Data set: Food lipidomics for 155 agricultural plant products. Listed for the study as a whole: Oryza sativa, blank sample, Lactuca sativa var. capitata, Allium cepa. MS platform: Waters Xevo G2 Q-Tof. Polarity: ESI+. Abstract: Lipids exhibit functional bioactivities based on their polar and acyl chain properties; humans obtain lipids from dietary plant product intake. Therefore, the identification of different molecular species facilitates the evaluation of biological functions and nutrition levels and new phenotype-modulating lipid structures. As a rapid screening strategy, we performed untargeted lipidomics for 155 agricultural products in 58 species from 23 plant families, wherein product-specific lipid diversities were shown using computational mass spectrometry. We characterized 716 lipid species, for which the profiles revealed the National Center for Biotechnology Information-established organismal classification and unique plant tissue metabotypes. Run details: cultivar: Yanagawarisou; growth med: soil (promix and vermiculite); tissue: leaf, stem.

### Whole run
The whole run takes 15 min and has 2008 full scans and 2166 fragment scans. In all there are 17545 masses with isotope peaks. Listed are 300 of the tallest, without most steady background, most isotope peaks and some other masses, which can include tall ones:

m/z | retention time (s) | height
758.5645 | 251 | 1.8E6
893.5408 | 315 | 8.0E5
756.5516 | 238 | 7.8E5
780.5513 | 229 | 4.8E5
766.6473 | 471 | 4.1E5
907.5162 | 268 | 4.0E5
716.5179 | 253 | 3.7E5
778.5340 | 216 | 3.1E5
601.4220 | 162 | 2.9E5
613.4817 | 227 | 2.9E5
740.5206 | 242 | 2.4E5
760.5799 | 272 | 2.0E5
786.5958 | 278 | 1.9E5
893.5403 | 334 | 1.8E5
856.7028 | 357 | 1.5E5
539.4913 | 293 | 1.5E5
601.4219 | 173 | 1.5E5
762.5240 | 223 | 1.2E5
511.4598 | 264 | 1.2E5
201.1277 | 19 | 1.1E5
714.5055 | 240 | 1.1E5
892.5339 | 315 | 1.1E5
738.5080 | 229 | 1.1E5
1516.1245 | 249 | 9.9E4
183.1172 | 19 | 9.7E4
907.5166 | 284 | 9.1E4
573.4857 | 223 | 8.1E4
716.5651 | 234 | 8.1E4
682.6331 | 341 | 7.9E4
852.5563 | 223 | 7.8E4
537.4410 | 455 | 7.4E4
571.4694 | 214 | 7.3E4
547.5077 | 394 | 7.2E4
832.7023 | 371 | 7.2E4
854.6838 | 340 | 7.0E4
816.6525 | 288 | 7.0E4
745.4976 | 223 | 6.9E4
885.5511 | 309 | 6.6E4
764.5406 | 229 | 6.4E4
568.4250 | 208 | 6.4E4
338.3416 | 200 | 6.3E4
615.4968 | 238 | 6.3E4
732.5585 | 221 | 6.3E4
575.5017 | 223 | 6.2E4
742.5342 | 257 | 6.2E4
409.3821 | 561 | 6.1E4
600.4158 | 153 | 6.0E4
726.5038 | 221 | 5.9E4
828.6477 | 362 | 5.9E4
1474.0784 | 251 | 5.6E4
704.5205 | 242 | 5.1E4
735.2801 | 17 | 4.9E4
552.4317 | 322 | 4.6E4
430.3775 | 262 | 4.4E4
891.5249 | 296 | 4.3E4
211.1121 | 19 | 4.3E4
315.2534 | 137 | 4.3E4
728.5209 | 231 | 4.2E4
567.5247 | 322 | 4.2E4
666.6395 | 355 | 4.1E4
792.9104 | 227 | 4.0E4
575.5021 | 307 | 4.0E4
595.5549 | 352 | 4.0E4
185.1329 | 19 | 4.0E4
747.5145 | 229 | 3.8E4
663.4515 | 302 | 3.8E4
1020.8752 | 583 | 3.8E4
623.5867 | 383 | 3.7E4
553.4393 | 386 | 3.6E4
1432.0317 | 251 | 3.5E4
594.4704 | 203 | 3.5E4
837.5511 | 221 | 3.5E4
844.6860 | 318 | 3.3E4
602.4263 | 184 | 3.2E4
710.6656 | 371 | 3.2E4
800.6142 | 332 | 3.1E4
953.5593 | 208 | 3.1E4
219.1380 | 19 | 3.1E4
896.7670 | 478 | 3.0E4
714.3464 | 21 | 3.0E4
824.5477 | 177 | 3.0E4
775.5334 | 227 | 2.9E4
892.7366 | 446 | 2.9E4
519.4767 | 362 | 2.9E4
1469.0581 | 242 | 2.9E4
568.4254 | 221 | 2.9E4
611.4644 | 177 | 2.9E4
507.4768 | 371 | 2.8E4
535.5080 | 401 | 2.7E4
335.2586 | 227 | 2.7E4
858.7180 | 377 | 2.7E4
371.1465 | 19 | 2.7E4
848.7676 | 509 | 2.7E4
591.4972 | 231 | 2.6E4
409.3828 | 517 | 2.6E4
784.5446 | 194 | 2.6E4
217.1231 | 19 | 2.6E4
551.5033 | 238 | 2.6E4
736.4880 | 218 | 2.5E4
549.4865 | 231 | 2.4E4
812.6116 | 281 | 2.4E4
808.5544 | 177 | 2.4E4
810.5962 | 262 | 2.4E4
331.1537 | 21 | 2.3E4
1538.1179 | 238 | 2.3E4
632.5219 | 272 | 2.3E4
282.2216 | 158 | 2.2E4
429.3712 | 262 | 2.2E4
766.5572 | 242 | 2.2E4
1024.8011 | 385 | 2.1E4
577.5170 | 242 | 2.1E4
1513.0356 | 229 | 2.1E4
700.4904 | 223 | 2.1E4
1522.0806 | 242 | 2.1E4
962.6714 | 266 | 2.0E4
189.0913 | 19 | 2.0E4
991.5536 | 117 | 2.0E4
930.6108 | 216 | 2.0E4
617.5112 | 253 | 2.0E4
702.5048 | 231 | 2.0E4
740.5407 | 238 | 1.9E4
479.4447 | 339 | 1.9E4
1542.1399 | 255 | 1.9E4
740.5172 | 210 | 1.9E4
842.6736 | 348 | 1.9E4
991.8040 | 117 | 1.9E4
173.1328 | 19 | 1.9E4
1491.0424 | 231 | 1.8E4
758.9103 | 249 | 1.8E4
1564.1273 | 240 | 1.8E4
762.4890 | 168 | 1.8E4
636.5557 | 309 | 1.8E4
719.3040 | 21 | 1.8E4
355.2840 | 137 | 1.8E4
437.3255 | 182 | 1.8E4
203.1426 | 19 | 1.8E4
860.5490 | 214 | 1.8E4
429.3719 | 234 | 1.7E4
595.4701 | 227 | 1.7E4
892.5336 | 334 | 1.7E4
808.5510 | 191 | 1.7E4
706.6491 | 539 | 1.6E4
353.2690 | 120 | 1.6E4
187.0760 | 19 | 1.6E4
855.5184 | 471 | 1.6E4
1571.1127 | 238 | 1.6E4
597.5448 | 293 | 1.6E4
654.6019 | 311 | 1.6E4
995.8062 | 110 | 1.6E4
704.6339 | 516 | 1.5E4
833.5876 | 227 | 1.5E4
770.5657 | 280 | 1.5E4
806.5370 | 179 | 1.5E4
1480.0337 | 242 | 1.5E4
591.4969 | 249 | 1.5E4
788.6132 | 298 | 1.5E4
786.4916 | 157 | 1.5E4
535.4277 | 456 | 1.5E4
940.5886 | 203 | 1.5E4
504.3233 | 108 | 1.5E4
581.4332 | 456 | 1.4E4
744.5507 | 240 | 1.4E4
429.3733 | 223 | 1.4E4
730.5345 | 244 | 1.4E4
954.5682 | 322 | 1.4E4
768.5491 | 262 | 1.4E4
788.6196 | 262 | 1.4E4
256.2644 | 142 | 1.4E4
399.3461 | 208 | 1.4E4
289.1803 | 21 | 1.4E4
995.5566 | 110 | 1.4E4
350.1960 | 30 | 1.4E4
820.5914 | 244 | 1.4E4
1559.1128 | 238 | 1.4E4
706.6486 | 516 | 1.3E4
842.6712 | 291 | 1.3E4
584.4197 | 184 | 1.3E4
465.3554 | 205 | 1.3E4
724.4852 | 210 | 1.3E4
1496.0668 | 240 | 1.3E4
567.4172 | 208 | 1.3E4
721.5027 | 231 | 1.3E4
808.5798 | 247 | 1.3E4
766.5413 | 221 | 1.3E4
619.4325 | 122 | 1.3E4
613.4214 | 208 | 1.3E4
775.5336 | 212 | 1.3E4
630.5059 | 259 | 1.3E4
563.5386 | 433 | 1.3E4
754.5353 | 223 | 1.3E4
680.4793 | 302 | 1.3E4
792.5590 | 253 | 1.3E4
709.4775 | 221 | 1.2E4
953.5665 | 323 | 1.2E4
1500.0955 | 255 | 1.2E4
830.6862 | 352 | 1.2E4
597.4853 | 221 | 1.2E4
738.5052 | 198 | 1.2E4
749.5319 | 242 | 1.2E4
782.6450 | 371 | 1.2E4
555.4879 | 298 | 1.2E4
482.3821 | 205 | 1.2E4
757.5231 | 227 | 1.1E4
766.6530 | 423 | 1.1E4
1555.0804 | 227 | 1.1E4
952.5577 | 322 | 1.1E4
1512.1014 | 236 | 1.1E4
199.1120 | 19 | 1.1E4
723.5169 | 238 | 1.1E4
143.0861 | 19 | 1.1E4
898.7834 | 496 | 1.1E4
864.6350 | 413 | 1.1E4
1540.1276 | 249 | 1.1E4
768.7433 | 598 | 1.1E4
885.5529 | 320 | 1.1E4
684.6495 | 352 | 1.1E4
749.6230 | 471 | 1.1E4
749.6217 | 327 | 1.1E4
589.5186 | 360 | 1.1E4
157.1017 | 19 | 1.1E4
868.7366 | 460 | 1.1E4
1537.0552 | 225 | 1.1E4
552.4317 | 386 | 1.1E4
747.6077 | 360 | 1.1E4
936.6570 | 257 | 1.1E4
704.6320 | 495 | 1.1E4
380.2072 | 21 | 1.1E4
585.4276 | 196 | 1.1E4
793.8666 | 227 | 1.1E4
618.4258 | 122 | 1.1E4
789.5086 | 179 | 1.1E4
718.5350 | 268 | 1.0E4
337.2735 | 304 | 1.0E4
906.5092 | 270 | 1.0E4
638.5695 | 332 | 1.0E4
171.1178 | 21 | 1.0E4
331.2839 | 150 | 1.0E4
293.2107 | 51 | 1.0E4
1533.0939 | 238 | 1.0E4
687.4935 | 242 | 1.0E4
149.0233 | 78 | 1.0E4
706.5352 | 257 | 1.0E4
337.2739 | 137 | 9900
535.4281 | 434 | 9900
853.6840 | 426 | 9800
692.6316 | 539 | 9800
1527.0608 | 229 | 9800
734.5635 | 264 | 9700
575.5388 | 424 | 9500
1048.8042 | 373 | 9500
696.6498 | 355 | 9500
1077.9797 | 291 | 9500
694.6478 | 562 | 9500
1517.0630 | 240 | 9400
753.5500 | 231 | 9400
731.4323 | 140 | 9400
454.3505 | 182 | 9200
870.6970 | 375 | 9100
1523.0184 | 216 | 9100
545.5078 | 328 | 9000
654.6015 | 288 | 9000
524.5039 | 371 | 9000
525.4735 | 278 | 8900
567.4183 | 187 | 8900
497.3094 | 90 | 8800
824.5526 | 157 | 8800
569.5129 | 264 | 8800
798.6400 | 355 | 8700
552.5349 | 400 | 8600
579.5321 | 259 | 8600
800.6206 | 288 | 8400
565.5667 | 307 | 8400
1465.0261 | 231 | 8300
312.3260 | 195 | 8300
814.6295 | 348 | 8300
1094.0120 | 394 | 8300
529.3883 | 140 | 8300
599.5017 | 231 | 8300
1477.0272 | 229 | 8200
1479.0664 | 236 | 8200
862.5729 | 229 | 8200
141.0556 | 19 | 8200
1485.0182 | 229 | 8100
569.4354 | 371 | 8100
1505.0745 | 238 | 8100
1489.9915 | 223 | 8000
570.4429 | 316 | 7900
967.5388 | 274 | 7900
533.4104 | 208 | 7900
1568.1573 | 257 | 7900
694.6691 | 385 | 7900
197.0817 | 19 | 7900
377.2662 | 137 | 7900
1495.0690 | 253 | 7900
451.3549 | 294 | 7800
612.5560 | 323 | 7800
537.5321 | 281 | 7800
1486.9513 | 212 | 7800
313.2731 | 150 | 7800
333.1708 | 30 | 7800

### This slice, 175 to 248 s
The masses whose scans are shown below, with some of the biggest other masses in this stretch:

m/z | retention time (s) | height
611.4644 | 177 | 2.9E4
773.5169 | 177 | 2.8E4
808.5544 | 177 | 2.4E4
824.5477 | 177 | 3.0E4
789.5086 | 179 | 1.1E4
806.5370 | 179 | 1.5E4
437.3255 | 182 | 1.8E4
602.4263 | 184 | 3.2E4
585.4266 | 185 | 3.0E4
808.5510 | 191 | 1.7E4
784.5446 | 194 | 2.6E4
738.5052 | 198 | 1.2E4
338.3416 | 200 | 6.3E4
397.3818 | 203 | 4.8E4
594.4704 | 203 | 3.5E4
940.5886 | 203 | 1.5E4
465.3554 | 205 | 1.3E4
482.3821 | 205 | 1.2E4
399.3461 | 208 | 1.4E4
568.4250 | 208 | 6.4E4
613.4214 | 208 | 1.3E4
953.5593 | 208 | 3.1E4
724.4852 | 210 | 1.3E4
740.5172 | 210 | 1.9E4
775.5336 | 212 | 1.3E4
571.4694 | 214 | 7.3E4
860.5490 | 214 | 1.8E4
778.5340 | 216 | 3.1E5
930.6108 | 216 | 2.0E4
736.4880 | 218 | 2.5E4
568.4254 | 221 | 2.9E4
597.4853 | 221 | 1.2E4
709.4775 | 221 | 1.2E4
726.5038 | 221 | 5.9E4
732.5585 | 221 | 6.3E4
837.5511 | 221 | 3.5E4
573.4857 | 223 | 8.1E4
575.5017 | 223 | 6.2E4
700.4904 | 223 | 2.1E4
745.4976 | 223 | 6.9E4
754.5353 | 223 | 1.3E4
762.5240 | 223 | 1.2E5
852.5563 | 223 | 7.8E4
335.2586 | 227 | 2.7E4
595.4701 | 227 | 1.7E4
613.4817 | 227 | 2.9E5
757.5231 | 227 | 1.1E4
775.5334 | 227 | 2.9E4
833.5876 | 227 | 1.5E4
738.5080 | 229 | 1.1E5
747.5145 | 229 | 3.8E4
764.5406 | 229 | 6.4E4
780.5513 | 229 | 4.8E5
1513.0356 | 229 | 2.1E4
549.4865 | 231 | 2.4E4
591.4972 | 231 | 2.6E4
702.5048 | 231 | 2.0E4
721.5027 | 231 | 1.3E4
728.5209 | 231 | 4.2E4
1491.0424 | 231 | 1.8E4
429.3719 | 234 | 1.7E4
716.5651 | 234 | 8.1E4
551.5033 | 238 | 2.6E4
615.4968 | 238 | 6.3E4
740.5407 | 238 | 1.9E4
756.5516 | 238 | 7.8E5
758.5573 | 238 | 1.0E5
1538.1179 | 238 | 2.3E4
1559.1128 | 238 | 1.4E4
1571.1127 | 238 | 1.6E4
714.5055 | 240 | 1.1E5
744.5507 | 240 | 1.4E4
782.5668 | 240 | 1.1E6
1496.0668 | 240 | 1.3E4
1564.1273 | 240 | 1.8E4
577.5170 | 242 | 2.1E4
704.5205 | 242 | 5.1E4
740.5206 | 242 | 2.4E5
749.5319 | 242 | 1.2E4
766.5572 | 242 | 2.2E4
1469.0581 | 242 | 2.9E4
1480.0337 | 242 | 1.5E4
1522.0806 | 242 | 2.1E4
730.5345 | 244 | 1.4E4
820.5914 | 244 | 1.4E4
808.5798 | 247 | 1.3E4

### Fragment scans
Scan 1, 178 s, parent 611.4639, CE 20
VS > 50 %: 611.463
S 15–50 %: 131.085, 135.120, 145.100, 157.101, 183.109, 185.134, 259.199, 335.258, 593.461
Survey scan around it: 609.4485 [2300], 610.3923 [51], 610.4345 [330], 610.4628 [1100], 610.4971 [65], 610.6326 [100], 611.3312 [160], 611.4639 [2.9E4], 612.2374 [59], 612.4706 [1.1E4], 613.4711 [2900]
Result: Tentative composition C39H63O5+. A better scan would help confirm this.
Assigned peaks:
131.085 C10H11+
145.100 C11H13+
157.101 C12H13+
185.134 C14H17+
335.258 C21H35O3+
593.461 C39H61O4+ (H2O lost)
611.463 precursor

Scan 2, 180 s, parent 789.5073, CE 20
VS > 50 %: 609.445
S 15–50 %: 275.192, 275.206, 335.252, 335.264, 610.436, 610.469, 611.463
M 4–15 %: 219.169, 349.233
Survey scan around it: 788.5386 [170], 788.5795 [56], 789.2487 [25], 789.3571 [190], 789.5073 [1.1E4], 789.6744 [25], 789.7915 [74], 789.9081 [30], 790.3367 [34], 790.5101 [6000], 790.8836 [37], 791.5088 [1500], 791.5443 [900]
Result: Tentative composition C45H74O9P+. Another ion of the same compound would help confirm this.
Assigned peaks:
609.445 C39H62O3P+

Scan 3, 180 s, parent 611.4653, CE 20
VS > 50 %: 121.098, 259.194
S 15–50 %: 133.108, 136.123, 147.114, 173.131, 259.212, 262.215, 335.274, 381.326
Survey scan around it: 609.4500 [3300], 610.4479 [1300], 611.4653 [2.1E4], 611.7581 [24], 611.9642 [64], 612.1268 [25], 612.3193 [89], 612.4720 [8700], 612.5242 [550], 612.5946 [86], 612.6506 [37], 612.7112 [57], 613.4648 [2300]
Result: Tentative composition C39H63O5+. A better scan would help confirm this. Much of the strong signal is not assigned to this ion.

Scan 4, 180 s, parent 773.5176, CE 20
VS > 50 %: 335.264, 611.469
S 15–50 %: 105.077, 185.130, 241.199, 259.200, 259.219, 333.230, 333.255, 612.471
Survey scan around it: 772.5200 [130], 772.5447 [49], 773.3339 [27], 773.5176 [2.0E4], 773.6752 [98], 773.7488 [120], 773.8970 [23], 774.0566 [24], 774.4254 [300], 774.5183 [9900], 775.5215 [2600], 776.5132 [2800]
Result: Neutral losses: C6H10O5 to 611.469. Formula: undetermined. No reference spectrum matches.

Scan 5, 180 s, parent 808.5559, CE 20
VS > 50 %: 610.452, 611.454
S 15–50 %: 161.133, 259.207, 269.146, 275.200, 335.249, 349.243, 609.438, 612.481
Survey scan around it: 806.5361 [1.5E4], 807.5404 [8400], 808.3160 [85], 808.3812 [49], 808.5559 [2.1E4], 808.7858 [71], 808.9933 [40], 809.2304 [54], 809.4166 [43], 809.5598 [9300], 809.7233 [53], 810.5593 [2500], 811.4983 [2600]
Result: Tentative composition C45H79NO9P+. A better scan would help confirm this.
Assigned peaks:
161.133 C12H17+
259.207 C18H27O+
275.200 C18H27O2+

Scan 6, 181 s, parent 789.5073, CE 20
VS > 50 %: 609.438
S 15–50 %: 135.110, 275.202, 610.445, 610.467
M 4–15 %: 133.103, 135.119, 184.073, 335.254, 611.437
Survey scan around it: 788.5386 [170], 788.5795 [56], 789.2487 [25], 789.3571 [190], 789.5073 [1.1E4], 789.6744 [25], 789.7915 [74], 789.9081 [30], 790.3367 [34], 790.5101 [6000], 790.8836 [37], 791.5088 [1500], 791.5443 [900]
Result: Tentative composition C45H74O9P+. Another ion of the same compound would help confirm this.

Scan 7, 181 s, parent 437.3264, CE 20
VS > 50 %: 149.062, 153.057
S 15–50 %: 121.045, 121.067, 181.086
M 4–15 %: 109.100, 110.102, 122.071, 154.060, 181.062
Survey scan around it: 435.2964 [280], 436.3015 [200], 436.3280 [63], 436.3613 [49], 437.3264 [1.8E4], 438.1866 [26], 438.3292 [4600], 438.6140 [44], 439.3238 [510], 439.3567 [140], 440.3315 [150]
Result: Tentative composition C26H45O5+. Much of the strong signal is not assigned to this ion.

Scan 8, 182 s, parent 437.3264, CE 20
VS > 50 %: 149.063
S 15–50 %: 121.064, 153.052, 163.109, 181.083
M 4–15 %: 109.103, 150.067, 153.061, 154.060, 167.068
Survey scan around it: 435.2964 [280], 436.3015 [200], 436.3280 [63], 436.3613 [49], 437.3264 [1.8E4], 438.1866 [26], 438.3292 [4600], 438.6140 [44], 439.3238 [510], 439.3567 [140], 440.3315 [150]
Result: Tentative composition C26H45O5+. Much of the strong signal is not assigned to this ion.

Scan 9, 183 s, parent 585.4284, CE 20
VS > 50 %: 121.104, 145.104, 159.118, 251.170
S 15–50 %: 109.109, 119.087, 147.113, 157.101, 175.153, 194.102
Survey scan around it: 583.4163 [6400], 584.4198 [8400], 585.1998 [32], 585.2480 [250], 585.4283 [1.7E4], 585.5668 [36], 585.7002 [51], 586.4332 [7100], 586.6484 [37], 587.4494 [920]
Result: The ion is C40H57O3+. Much of the strong signal is not assigned to this ion.

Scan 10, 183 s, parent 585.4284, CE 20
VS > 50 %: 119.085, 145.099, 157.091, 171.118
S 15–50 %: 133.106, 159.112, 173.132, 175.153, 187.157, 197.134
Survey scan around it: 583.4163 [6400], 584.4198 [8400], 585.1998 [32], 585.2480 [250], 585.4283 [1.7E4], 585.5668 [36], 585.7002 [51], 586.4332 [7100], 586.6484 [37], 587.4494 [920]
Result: The ion is C40H57O3+. Much of the strong signal is not assigned to this ion.

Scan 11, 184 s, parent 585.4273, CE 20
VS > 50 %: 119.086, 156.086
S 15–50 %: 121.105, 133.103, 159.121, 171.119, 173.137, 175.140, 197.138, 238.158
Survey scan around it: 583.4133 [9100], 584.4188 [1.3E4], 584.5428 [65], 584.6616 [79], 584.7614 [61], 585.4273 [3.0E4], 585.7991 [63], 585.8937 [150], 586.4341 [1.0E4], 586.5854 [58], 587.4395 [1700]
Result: Tentative composition C40H57O3+. Much of the strong signal is not assigned to this ion.

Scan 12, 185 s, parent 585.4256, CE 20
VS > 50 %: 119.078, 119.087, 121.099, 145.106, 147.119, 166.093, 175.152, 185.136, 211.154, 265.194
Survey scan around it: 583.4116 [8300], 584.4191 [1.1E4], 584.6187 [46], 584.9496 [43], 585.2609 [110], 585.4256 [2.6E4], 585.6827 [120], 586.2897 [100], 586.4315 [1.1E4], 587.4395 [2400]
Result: Tentative composition C40H57O3+. Much of the strong signal is not assigned to this ion.

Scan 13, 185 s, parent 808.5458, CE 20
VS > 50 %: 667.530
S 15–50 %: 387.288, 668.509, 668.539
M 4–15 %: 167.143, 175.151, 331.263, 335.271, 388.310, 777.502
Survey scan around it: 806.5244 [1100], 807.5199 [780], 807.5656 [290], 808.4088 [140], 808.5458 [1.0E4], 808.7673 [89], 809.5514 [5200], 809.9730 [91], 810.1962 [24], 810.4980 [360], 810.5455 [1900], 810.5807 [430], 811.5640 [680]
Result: A weak lead: PE 40:6;O, C45H78NO9P, [M+H]+.
Assigned peaks:
167.143 C11H19O+
331.263 C22H35O2+
387.288 C25H39O3+
667.530 C43H71O5+
777.502 C44H74O9P+ (CH5N lost)

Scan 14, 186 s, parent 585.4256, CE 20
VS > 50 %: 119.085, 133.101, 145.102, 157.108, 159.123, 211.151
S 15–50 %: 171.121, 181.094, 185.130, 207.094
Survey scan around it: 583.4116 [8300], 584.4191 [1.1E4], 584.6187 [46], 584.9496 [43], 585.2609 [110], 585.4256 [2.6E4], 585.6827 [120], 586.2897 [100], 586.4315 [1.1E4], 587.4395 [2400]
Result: Tentative composition C40H57O3+. Much of the strong signal is not assigned to this ion.

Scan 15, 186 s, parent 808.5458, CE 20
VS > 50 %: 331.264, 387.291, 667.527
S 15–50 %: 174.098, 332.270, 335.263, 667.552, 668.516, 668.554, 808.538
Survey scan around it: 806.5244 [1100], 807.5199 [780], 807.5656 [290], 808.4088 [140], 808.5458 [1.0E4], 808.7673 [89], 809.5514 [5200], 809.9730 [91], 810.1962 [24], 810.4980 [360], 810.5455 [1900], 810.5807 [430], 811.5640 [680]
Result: Tentative composition C45H79NO9P+. Class: Glycerophospholipids. A better scan would help confirm this.
Assigned peaks:
331.264 C22H35O2+
387.291 C25H39O3+

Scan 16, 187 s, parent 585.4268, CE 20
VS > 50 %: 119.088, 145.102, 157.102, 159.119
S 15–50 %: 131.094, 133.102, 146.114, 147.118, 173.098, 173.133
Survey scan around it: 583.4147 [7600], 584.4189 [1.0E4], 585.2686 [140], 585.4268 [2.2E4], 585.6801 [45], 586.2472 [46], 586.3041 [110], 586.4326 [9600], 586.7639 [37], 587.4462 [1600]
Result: Tentative composition C40H57O3+. Much of the strong signal is not assigned to this ion.

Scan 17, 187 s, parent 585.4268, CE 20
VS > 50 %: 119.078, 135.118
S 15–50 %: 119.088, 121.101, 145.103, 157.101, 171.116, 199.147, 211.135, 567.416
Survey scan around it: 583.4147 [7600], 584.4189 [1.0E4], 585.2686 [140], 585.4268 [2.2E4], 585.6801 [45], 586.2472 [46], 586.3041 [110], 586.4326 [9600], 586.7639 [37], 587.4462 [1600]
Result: Tentative composition C40H57O3+. Class: Prenol lipids.
Assigned peaks:
121.101 C9H13+
135.118 C10H15+
145.103 C11H13+
157.101 C12H13+
171.116 C13H15+
199.147 C15H19+
211.135 C12H19O3+
567.416 C40H55O2+ (H2O lost)

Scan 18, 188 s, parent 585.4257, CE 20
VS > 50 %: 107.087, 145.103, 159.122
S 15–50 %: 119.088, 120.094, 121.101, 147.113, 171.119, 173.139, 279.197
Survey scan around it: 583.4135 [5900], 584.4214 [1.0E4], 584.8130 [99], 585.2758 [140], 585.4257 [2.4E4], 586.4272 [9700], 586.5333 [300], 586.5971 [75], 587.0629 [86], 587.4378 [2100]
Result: Tentative composition C40H57O3+. Much of the strong signal is not assigned to this ion.

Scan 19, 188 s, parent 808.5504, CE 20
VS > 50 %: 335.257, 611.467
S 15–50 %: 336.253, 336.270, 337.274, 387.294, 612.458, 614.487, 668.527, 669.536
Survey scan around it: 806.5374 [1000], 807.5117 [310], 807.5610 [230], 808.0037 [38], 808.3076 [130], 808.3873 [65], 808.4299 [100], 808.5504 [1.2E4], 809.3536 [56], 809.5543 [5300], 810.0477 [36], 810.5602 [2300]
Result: A weak lead: PE 40:6;O, C45H78NO9P, [M+H]+. A better scan would help confirm this.
Assigned peaks:
335.257 C21H35O3+
336.253 C20H34NO3+
336.270 C24H34N+
337.274 C21H37O3+

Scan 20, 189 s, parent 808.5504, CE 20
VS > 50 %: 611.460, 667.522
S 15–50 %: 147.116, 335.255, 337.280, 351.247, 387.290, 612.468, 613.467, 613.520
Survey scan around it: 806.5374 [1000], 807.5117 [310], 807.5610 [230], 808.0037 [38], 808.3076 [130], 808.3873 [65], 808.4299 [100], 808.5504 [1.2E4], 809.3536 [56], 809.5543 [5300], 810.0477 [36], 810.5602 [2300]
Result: Tentative composition C45H79NO9P+. A better scan would help confirm this.
Assigned peaks:
147.116 C11H15+
335.255 C21H35O3+
387.290 C25H39O3+
613.520 C40H69O4+

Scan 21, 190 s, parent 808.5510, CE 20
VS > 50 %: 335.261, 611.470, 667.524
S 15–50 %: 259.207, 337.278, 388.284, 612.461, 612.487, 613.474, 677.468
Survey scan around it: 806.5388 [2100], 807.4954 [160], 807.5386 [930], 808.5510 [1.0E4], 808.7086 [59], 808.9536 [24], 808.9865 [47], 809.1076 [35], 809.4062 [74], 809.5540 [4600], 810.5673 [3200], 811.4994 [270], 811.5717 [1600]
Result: Probably PE 40:6;O, C45H78NO9P, as [M+H]+. A better scan would help confirm this.
Assigned peaks:
259.207 C18H27O+
388.284 C24H38NO3+

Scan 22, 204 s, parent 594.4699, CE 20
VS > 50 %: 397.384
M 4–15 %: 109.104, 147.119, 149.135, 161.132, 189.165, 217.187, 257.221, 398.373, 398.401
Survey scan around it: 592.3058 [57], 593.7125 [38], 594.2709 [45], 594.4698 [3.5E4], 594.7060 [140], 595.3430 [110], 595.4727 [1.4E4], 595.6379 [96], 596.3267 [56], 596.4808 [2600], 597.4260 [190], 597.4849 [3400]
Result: Tentatively Daucosterol, CCC(CCC(C)C1CCC2C3CC=C4CC(OC5OC(CO)C(O)C(O)C5O)CCC4(C)C3CCC12C)C(C)C or a related isomer (C35H60O6, [M+NH4]+). Class: Steroids and steroid derivatives.
Assigned peaks:
161.132 C12H17+
189.165 C14H21+
397.384 C29H49+
398.401 C25H52NO2+

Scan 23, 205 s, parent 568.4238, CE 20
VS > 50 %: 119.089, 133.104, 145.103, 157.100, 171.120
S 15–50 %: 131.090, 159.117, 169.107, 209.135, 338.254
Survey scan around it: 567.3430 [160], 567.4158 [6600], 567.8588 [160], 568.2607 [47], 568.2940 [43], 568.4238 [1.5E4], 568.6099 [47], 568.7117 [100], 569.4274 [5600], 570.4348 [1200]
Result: Tentative composition C40H55O2+. The selected precursor is its M+1 isotope peak.

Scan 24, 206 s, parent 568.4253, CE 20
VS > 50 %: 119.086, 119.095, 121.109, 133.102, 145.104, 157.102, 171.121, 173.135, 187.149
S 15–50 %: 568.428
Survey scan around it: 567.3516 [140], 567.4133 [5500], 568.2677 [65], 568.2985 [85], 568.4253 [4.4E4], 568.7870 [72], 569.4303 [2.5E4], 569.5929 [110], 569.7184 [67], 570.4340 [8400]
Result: Tentative composition C40H55O2+. The selected precursor is its M+1 isotope peak.

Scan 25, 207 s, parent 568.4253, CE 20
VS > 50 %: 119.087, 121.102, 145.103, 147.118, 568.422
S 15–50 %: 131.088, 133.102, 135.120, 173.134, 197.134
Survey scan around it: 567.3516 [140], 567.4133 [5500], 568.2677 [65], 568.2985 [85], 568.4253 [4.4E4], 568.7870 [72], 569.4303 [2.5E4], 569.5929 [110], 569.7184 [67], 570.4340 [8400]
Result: Tentative composition C40H55O2+. The selected precursor is its M+1 isotope peak.

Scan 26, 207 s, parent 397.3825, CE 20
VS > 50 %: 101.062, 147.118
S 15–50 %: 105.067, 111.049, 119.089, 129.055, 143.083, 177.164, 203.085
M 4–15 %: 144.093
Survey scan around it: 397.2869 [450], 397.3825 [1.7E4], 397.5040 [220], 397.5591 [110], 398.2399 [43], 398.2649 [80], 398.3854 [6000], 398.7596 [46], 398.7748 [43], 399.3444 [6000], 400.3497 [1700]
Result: Comes out with scan 22, which has this ion among its fragments, so it may be a piece broken off in the ion source. From this scan alone: Tentative composition C29H49+. A better scan would help confirm this. Much of the strong signal is not assigned to this ion.

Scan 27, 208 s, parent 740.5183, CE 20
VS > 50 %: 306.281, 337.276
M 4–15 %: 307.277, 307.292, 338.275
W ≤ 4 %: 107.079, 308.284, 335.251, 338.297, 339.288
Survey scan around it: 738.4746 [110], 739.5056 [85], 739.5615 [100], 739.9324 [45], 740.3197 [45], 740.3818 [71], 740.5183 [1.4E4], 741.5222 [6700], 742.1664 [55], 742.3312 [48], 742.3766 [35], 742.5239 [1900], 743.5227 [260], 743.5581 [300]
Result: [M+H]+ of C41H74NO8P; probably LNAPE 18:2/N-18:2, CCCCCC=CCC=CCCCCCCCC(=O)NCCOP(=O)(O)OCC(O)COC(=O)CCCCCCCC=CCC=CCCCCC or a near isomer. Class: Glycerophospholipids.
Assigned peaks:
306.281 C20H36NO+
337.276 C21H37O3+

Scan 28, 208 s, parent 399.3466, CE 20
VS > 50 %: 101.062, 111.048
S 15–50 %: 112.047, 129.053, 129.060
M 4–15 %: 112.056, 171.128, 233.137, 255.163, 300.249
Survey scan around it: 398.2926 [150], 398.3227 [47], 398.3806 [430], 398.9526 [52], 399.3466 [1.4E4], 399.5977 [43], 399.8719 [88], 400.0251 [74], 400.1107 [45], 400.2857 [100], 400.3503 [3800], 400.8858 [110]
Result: Tentative composition C24H47O4+. The call may need more than this one scan. Much of the strong signal is not assigned to this ion.

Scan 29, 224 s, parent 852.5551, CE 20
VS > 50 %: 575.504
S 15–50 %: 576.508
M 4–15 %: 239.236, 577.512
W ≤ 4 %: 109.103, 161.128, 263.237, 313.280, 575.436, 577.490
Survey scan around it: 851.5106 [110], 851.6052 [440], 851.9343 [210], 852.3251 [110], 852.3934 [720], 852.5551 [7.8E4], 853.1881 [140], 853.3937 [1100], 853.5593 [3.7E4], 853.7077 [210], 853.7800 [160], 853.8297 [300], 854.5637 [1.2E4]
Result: Tentative composition C43H83NO13P+.
Assigned peaks:
239.236 C16H31O+
575.504 C37H67O4+

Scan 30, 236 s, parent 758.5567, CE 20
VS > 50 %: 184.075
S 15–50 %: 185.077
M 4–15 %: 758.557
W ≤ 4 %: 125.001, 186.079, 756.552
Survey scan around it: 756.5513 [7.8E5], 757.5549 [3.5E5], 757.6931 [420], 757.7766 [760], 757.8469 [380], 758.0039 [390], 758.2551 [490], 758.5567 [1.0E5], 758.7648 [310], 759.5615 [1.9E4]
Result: Probably PC 34:3, C42H78NO8P, as [M+H]+. The selected precursor is its M+2 isotope peak.

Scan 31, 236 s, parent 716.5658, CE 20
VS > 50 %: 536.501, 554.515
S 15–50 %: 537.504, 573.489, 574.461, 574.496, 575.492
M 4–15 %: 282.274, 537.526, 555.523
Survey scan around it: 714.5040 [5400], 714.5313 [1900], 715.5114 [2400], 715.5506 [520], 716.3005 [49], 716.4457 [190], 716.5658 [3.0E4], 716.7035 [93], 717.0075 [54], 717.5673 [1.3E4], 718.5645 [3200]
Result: Likely formula C40H77NO9 ([M+H]+, ion C40H78NO9+).
Assigned peaks:
536.501 C34H66NO3+
537.526 C35H69O3+
554.515 C34H68NO4+
573.489 C37H65O4+
575.492 C33H67O7+

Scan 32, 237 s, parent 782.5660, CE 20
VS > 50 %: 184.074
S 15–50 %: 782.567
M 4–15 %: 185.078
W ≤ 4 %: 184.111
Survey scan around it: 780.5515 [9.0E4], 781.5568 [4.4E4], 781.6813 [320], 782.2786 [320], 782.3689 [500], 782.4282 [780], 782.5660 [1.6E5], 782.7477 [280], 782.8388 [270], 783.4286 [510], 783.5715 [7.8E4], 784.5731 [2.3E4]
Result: Likely formula C44H80NO8P ([M+H]+, ion C44H81NO8P+). Class: Glycerophospholipids.

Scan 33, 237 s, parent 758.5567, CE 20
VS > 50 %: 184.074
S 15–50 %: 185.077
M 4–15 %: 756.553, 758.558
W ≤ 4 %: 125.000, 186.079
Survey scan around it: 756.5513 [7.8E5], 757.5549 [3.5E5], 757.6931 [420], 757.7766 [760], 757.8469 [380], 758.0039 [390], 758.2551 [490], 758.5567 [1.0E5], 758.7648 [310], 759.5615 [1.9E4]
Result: Probably PC 34:3, C42H78NO8P, as [M+H]+. The selected precursor is its M+2 isotope peak.

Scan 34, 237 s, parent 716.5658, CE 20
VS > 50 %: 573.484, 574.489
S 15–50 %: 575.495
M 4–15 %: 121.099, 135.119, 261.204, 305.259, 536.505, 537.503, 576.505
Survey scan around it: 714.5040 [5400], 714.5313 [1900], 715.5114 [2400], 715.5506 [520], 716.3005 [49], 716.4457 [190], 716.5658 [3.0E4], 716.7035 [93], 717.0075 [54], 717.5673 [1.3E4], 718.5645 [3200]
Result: Tentative composition C40H78NO9+. A better scan would help confirm this.

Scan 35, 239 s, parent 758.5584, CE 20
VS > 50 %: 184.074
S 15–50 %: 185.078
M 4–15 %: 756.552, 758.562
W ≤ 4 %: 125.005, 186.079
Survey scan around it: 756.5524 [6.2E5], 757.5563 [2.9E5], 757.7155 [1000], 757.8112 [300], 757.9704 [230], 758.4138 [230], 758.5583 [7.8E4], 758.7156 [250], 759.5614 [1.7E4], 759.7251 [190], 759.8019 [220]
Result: Probably PC 34:3, C42H78NO8P, as [M+H]+. The selected precursor is its M+2 isotope peak.

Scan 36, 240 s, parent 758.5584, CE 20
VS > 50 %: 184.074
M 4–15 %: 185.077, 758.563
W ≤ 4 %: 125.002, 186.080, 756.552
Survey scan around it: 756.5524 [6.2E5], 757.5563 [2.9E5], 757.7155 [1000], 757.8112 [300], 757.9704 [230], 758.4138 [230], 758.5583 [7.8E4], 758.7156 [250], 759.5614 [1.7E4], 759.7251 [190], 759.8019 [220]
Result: Probably PC 34:3, C42H78NO8P, as [M+H]+. The selected precursor is its M+2 isotope peak.

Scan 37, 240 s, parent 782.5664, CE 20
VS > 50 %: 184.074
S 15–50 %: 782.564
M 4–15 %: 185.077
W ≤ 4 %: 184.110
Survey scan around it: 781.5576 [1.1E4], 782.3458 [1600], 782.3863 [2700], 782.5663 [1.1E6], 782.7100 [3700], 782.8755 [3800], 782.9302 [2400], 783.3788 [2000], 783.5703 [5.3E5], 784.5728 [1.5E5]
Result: Likely formula C44H80NO8P ([M+H]+, ion C44H81NO8P+). Class: Glycerophospholipids.

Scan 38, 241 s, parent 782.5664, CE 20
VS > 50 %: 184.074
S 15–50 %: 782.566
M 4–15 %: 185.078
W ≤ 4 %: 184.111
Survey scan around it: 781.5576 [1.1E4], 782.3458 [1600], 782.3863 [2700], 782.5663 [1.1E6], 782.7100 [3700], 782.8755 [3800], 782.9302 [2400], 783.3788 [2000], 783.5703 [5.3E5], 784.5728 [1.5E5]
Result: Likely formula C44H80NO8P ([M+H]+, ion C44H81NO8P+). Class: Glycerophospholipids.

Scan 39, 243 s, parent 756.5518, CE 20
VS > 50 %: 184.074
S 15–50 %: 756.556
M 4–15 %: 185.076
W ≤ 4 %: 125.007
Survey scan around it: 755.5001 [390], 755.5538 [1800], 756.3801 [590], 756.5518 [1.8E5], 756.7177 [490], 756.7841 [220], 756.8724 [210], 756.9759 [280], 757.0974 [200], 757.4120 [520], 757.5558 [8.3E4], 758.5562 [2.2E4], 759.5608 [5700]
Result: Likely formula C42H78NO8P ([M+H]+, ion C42H79NO8P+). Class: Glycerophospholipids.

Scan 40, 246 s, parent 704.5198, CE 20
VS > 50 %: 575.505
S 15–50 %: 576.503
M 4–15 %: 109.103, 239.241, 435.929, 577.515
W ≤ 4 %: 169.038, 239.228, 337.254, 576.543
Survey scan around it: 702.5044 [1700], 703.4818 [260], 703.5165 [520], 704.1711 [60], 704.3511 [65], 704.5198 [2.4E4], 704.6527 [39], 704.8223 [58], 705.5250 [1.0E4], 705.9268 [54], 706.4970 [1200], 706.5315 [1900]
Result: Tentatively CCCCCC=CCC=CCCCCCCCC(=O)OC(COC(=O)CCCCCCCCCCCCCCC)COP(=O)(O)OC or a related isomer (C38H71O8P, [M+NH4]+). Class: Glycerophospholipids.
Assigned peaks:
575.505 C37H67O4+

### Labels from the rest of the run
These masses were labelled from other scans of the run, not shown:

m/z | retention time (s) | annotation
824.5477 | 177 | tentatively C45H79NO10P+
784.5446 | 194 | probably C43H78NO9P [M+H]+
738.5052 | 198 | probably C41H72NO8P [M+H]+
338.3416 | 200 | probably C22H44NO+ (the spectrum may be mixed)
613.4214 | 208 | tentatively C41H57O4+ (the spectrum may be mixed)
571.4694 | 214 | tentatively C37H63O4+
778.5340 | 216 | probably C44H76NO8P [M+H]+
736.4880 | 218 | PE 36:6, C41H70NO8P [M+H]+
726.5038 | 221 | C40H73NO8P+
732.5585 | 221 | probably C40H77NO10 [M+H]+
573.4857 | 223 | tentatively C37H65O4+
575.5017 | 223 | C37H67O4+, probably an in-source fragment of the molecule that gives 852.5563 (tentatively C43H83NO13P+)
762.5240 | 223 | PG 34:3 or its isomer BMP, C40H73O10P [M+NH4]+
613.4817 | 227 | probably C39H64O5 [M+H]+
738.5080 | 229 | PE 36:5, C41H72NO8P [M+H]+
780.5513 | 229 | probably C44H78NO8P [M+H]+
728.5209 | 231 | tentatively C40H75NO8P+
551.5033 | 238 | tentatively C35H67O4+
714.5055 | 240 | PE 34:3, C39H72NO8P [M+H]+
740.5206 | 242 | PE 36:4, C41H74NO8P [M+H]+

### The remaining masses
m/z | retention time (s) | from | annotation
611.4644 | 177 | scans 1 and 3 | tentatively C39H63O5+
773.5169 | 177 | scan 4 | not assigned
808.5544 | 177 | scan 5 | tentatively C45H79NO9P+
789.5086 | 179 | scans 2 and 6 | tentatively C45H74O9P+
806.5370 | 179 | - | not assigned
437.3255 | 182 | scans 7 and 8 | tentatively C26H45O5+ (the spectrum may be mixed)
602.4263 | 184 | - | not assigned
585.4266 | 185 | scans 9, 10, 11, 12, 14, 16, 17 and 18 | probably C40H57O3+ (the spectrum may be mixed)
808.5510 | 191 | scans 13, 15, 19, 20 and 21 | likely PE 40:6;O, C45H78NO9P [M+H]+
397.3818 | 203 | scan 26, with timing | C29H49+, probably an in-source fragment of the molecule that gives 594.4704 (tentatively Daucosterol or an isomer)
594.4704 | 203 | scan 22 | tentatively Daucosterol or an isomer, C35H60O6 [M+NH4]+
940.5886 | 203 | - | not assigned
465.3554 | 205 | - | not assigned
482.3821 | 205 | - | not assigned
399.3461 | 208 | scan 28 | tentatively C24H47O4+ (the spectrum may be mixed)
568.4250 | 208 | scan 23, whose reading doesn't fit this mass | not assigned
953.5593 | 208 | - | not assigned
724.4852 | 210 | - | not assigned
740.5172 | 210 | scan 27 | likely LNAPE 18:2/N-18:2 or an isomer, C41H74NO8P [M+H]+
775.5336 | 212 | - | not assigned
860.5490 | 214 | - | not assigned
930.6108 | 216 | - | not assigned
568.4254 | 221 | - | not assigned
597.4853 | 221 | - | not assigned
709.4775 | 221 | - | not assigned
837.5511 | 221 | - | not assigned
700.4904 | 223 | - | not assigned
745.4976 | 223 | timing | probably [M+H]+ of the molecule that gives 762.5240 (PG 34:3 or its isomer BMP)
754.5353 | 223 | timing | probably [M+Na]+ of the molecule that gives 732.5585 (C40H77NO10)
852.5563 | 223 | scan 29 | tentatively C43H83NO13P+
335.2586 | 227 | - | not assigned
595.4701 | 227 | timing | probably [M+H-H2O]+ of the molecule that gives 613.4817 (C39H64O5)
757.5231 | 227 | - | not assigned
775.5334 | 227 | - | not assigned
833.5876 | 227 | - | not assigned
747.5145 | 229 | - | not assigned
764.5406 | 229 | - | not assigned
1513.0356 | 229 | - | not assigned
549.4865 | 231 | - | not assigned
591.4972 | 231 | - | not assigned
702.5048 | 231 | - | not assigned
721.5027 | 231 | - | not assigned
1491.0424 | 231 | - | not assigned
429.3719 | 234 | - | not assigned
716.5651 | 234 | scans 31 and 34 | probably C40H77NO9 [M+H]+
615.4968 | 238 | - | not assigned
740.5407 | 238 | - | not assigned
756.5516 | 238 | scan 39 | probably C42H78NO8P [M+H]+
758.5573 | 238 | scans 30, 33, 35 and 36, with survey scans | probably an isotope peak of 756.5516
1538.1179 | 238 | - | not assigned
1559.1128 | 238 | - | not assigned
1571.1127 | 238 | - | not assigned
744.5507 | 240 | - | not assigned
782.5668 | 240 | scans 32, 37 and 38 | probably C44H80NO8P [M+H]+
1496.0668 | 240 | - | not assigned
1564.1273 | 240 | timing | probably [2M+H]+ of the molecule that gives 782.5668 (C44H80NO8P)
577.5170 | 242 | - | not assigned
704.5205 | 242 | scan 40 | tentatively CCCCCC=CCC=CCCCCCCCC(=O)OC(COC(=O)CCCCCCCCCCCCCCC)COP(=O)(O)OC or an isomer, C38H71O8P [M+NH4]+
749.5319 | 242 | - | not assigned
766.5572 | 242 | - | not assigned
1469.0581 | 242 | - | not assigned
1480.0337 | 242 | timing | probably [2M+H]+ of the molecule that gives 740.5206 (PE 36:4)
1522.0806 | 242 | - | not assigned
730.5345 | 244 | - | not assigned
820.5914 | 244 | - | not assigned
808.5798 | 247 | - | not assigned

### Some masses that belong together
- At 203 s, 2 masses probably come from one molecule, tentatively Daucosterol or an isomer (C35H60O6): 594.4704 [M+NH4]+ and 397.3818 fragment.
- At 221 s, 2 masses probably come from one molecule, C40H77NO10: 732.5585 [M+H]+ and 754.5353 [M+Na]+.
- At 223 s, 2 masses probably come from one molecule, PG 34:3 or its isomer BMP (C40H73O10P): 762.5240 [M+NH4]+ and 745.4976 [M+H]+.
- At 227 s, 2 masses probably come from one molecule, C39H64O5: 613.4817 [M+H]+ and 595.4701 [M+H-H2O]+.
- At 240 s, 2 masses probably come from one molecule, C44H80NO8P: 782.5668 [M+H]+ and 1564.1273 [2M+H]+.
- At 242 s, 2 masses probably come from one molecule, PE 36:4 (C41H74NO8P): 740.5206 [M+H]+ and 1480.0337 [2M+H]+.